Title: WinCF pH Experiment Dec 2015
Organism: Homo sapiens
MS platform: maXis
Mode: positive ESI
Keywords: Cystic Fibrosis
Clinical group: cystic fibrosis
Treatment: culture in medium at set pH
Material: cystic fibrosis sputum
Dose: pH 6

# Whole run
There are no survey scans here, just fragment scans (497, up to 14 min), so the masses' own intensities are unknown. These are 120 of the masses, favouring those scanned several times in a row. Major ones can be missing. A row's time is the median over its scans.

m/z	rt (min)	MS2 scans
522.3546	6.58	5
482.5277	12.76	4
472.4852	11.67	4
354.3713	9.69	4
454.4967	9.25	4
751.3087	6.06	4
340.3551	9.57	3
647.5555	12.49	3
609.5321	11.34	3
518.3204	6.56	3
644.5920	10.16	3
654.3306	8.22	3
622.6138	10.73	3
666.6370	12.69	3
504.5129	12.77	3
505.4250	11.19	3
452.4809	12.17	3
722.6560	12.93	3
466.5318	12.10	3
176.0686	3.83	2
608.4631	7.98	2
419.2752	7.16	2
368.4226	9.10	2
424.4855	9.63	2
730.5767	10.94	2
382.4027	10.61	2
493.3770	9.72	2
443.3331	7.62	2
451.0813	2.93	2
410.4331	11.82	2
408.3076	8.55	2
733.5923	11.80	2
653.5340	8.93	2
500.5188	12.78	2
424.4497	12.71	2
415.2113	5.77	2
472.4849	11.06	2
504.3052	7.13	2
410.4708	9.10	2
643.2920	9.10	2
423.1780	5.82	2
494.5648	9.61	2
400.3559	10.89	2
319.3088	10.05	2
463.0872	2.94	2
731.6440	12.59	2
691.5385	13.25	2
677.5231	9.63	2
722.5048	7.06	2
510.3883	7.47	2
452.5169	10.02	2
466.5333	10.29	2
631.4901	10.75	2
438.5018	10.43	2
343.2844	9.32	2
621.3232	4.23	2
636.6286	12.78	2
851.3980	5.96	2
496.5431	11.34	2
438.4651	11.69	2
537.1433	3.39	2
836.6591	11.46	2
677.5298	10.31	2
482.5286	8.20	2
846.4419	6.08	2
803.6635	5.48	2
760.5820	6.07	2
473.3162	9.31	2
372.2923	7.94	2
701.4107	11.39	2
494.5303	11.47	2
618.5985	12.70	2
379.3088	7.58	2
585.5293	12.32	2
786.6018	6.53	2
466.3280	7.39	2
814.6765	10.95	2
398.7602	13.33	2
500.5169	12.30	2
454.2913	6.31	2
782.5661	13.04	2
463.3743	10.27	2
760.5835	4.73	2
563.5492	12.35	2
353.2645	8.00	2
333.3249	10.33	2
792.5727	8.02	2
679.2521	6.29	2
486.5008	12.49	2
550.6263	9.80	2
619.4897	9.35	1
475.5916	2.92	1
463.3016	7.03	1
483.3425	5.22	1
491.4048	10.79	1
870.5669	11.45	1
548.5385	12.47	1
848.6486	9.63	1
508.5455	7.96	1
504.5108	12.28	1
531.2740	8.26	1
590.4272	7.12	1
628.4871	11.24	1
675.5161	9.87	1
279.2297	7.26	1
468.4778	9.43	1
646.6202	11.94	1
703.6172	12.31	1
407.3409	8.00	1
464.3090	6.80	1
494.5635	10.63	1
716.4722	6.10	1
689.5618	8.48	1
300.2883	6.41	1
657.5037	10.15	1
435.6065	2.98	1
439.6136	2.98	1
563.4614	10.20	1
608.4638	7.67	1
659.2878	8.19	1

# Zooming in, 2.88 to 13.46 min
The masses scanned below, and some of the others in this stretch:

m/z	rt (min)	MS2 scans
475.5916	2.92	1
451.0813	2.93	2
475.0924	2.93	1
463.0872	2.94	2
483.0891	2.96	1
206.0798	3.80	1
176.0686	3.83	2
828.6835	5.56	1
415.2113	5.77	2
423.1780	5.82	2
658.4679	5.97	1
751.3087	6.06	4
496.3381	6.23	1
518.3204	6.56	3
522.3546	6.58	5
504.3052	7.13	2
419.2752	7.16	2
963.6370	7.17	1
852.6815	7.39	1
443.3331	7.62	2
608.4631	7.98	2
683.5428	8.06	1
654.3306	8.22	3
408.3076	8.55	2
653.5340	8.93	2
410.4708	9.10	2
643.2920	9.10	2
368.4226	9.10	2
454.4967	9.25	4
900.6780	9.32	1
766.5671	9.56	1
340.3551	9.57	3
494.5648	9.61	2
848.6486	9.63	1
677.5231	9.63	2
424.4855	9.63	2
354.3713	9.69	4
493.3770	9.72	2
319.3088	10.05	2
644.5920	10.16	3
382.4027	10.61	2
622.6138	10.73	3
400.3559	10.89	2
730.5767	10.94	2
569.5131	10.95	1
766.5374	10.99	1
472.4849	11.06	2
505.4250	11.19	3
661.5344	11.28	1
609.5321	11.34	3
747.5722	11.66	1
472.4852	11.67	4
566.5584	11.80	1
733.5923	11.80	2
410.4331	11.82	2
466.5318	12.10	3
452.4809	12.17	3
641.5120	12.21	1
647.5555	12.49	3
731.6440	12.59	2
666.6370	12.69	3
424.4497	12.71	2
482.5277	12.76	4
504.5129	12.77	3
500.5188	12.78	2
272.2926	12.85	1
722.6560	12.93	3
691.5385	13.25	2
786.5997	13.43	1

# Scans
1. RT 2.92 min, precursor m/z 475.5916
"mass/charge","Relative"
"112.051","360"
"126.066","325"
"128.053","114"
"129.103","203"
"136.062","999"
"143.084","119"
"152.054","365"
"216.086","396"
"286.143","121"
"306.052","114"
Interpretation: By mass alone: 143.084 C11H11+.

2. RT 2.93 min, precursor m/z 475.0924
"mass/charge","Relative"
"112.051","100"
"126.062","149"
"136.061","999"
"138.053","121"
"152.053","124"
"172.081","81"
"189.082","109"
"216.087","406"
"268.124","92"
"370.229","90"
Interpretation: Unassigned.

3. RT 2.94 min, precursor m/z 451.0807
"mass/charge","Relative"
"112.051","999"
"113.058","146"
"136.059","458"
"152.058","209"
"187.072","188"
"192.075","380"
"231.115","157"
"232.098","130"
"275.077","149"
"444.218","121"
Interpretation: Unassigned.

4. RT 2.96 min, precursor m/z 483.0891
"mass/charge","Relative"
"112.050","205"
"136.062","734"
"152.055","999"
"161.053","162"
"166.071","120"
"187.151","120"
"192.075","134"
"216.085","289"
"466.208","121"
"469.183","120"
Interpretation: No annotation.

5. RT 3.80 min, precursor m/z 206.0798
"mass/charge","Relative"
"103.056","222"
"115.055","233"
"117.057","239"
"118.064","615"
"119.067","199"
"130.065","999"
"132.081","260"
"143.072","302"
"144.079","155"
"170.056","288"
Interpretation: Formula C11H11NO3, ion [M+H]+. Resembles Indolelactic acid (O=C(O)C(O)Cc1c[nH]c2ccccc12) but not peak for peak; possibly an isomer. Class: Organoheterocyclic compounds / Indoles and derivatives.
Annotated peaks:
- m/z 115.055 C9H7+ (C2H5NO3 lost)
- m/z 117.057 C8H7N+•
- m/z 118.064 C8H8N+ (C3H4O3 lost)
- m/z 130.065 C9H8N+ (C2H4O3 lost)
- m/z 132.081 C9H10N+ (C2H2O3 lost)
- m/z 143.072 C10H9N+•
- m/z 144.079 C10H10N+ (CH2O3 lost)

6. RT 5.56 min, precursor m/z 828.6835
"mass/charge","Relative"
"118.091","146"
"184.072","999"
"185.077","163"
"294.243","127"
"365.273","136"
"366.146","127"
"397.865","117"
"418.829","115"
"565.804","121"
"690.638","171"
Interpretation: Lipid: PC O-40:2 (C48H94NO7P, [M+H]+).
Annotated peaks:
- m/z 294.243 C18H32NO2+
- m/z 690.638 C44H84NO4+ (C4H11O3P lost)

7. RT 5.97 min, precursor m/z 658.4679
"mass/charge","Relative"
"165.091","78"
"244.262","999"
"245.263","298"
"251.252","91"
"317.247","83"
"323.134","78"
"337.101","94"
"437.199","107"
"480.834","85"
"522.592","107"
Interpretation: By mass alone: 165.091 C10H13O2+.

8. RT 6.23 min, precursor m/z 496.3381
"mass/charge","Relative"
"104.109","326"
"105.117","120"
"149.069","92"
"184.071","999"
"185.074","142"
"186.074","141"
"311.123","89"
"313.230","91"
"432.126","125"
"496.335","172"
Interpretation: Ion formula C24H51NO7P+; adduct and structure open. Likely class: Glycerophospholipids.
Annotated peaks:
- m/z 311.123 C12H24O7P+ (C12H27N lost)
- m/z 496.335 precursor

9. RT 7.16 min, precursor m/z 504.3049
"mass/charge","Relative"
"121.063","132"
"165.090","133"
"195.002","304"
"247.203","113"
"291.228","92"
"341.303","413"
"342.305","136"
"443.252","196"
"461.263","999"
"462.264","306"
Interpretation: Tentatively the lipid LPE 18:0 (C23H48NO7P, [M+Na]+).
Annotated peaks:
- m/z 121.063 C8H9O+
- m/z 165.090 C10H13O2+
- m/z 195.002 C3H9NaO6P+
- m/z 247.203 C15H28NaO+
- m/z 291.228 C17H32NaO2+
- m/z 341.303 C21H41O3+ (C2H7NNaO4P lost)
- m/z 443.252 C21H41NaO6P+ (C2H7NO lost)
- m/z 461.263 C21H43NaO7P+ (C2H5N lost)

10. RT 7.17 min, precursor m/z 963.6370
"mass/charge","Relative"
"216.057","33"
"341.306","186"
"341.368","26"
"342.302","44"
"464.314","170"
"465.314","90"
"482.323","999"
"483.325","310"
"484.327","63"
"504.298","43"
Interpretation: Appears at about the same time as scan 9, and the two masses fit one molecule, C23H48NO7P, as [M+Na]+ there and [2M+H]+ here. The ion is then C46H97N2O14P2+.

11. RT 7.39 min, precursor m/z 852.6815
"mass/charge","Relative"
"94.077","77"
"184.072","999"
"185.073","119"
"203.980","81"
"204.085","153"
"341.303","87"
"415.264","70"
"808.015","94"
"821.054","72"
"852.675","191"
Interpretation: ether phosphatidylcholine; PC O-42:4; C50H94NO7P; [M+H]+. Only the total of carbons and double bonds is known.
Annotated peaks:
- m/z 341.303 C21H41O3+
- m/z 415.264 C29H35O2+
- m/z 852.675 precursor

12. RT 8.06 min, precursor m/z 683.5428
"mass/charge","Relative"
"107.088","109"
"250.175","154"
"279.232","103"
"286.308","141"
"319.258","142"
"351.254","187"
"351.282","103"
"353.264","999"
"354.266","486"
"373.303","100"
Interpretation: Unassigned.

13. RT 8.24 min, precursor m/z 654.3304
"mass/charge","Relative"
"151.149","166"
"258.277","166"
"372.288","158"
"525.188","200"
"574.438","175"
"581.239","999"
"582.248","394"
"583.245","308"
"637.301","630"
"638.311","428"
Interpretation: Level 4: C28H49N5O11 | [M+Na]+.
Annotated peaks:
- m/z 525.188 C21H32N3NaO11+•
- m/z 581.239 C24H38N4NaO11+ (C4H11N lost)
- m/z 582.248 C24H39N4NaO11+•
- m/z 637.301 C28H46N4NaO11+ (NH3 lost)
- m/z 638.311 C28H47N4NaO11+•

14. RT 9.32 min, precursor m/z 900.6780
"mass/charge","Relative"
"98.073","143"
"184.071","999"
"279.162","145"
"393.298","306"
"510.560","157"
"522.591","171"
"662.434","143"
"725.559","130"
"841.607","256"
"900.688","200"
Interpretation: Mass differences fit C3H9N to 841.607.

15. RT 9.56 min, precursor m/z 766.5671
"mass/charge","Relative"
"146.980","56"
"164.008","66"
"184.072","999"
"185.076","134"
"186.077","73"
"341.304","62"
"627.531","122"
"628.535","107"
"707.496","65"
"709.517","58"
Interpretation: Ion formula C44H81NO7P+; adduct and structure open. Likely class: Glycerophospholipids.
Annotated peaks:
- m/z 341.304 C21H41O3+
- m/z 627.531 C41H71O4+ (C3H10NO3P lost)
- m/z 707.496 C41H72O7P+ (C3H9N lost)

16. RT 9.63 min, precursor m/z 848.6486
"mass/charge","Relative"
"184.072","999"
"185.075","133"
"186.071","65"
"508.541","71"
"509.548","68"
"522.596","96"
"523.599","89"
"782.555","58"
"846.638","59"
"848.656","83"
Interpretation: Probably PC O-42:6, C50H90NO7P, as [M+H]+.
Annotated peaks:
- m/z 508.541 C34H70NO+
- m/z 522.596 C36H76N+
- m/z 848.656 precursor

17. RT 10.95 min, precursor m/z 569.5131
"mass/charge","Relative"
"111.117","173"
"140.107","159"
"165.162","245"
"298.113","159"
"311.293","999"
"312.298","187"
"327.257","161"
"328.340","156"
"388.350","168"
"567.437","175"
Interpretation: By mass alone: 111.117 C8H15+.

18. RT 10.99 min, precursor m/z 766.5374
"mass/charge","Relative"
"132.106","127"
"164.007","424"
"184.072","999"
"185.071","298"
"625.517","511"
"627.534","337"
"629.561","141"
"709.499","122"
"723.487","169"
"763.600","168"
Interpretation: Best ion formula, uncertain: C43H77NO8P+.
Annotated peaks:
- m/z 625.517 C41H69O4+ (C2H8NO4P lost)
- m/z 627.534 C41H71O4+ (C2H6NO4P lost)
- m/z 709.499 C40H72NO7P+•

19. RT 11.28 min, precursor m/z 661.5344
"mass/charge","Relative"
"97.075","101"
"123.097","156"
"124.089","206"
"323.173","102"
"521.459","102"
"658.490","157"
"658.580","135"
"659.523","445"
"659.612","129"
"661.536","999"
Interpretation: By mass alone: 97.075 C5H9N2+.

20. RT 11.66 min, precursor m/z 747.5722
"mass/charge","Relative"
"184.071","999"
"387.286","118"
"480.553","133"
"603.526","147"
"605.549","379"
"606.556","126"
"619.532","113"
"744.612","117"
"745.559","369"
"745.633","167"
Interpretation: Mass differences fit C2H8NO4P to 606.556.

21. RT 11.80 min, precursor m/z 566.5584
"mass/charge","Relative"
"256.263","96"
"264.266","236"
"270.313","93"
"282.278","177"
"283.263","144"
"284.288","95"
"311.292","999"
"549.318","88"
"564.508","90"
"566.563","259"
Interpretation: Formula candidates: C35H72N3O2+, score 0.11.

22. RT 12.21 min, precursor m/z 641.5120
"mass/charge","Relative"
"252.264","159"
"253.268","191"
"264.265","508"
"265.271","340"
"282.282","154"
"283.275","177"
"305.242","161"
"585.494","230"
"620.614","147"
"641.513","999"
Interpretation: No confident match or formula.

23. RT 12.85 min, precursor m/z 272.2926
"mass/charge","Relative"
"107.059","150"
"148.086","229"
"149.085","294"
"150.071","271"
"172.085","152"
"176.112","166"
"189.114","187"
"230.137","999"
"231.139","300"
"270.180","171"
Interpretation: No confident match or formula.

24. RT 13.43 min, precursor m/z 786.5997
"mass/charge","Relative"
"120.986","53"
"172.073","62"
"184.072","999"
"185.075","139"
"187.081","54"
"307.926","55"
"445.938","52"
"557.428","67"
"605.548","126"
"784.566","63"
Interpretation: Ion formula C44H85NO8P+; adduct and structure open. Likely class: Glycerophospholipids.
Annotated peaks:
- m/z 172.073 C4H15NO4P+
- m/z 557.428 C32H62O5P+
- m/z 605.548 C39H73O4+ (C5H12NO4P lost)

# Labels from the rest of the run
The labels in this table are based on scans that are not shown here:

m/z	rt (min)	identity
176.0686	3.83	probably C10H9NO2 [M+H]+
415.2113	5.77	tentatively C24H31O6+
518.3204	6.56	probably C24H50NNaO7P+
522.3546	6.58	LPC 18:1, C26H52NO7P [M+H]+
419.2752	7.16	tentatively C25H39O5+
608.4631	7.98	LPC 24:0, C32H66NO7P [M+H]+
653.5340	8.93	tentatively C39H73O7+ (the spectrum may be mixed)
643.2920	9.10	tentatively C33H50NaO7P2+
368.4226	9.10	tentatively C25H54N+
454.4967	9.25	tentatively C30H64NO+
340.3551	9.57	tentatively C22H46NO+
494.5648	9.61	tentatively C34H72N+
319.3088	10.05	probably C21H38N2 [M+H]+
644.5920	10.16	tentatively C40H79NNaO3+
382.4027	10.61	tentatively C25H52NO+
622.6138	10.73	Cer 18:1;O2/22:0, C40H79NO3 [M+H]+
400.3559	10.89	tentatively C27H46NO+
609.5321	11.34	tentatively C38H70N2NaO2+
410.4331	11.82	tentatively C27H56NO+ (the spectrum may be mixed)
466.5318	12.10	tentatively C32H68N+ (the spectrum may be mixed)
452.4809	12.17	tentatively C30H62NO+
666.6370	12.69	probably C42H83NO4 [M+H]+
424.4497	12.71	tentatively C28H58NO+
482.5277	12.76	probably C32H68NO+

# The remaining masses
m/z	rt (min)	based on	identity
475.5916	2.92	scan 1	unassigned
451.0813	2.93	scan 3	unassigned
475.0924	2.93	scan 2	unassigned
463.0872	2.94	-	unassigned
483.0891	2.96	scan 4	unassigned
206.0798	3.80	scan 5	tentatively Indolelactic acid or an isomer, C11H11NO3 [M+H]+
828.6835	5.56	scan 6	PC O-40:2, C48H94NO7P [M+H]+
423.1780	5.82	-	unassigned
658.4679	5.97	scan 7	unassigned
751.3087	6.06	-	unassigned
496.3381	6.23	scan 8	C24H51NO7P+
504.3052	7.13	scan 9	tentatively LPE 18:0, C23H48NO7P [M+Na]+
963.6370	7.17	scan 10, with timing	probably [2M+H]+ of the molecule that gives 504.3052 (tentatively LPE 18:0)
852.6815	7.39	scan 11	PC O-42:4, C50H94NO7P [M+H]+
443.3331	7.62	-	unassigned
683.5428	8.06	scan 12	unassigned
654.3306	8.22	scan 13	probably C28H49N5O11 [M+Na]+
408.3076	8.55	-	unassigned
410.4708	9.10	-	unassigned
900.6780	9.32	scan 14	unassigned
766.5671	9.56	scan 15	C44H81NO7P+
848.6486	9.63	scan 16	likely PC O-42:6, C50H90NO7P [M+H]+
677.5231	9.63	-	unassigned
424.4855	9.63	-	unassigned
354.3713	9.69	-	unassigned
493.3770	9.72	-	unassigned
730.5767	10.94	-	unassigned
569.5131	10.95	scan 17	unassigned
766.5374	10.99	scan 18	tentatively C43H77NO8P+
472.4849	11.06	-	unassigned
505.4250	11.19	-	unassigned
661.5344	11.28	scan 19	unassigned
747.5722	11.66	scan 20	unassigned
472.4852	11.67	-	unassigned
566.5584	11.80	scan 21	unassigned
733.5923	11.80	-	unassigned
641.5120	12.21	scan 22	unassigned
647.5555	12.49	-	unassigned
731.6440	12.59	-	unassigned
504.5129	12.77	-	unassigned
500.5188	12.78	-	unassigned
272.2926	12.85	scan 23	unassigned
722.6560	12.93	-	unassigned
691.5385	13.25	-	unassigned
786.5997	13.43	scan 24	C44H85NO8P+

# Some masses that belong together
- At 7.13 min, 2 masses probably come from one molecule, tentatively LPE 18:0 (C23H48NO7P): 504.3052 [M+Na]+ and 963.6370 [2M+H]+.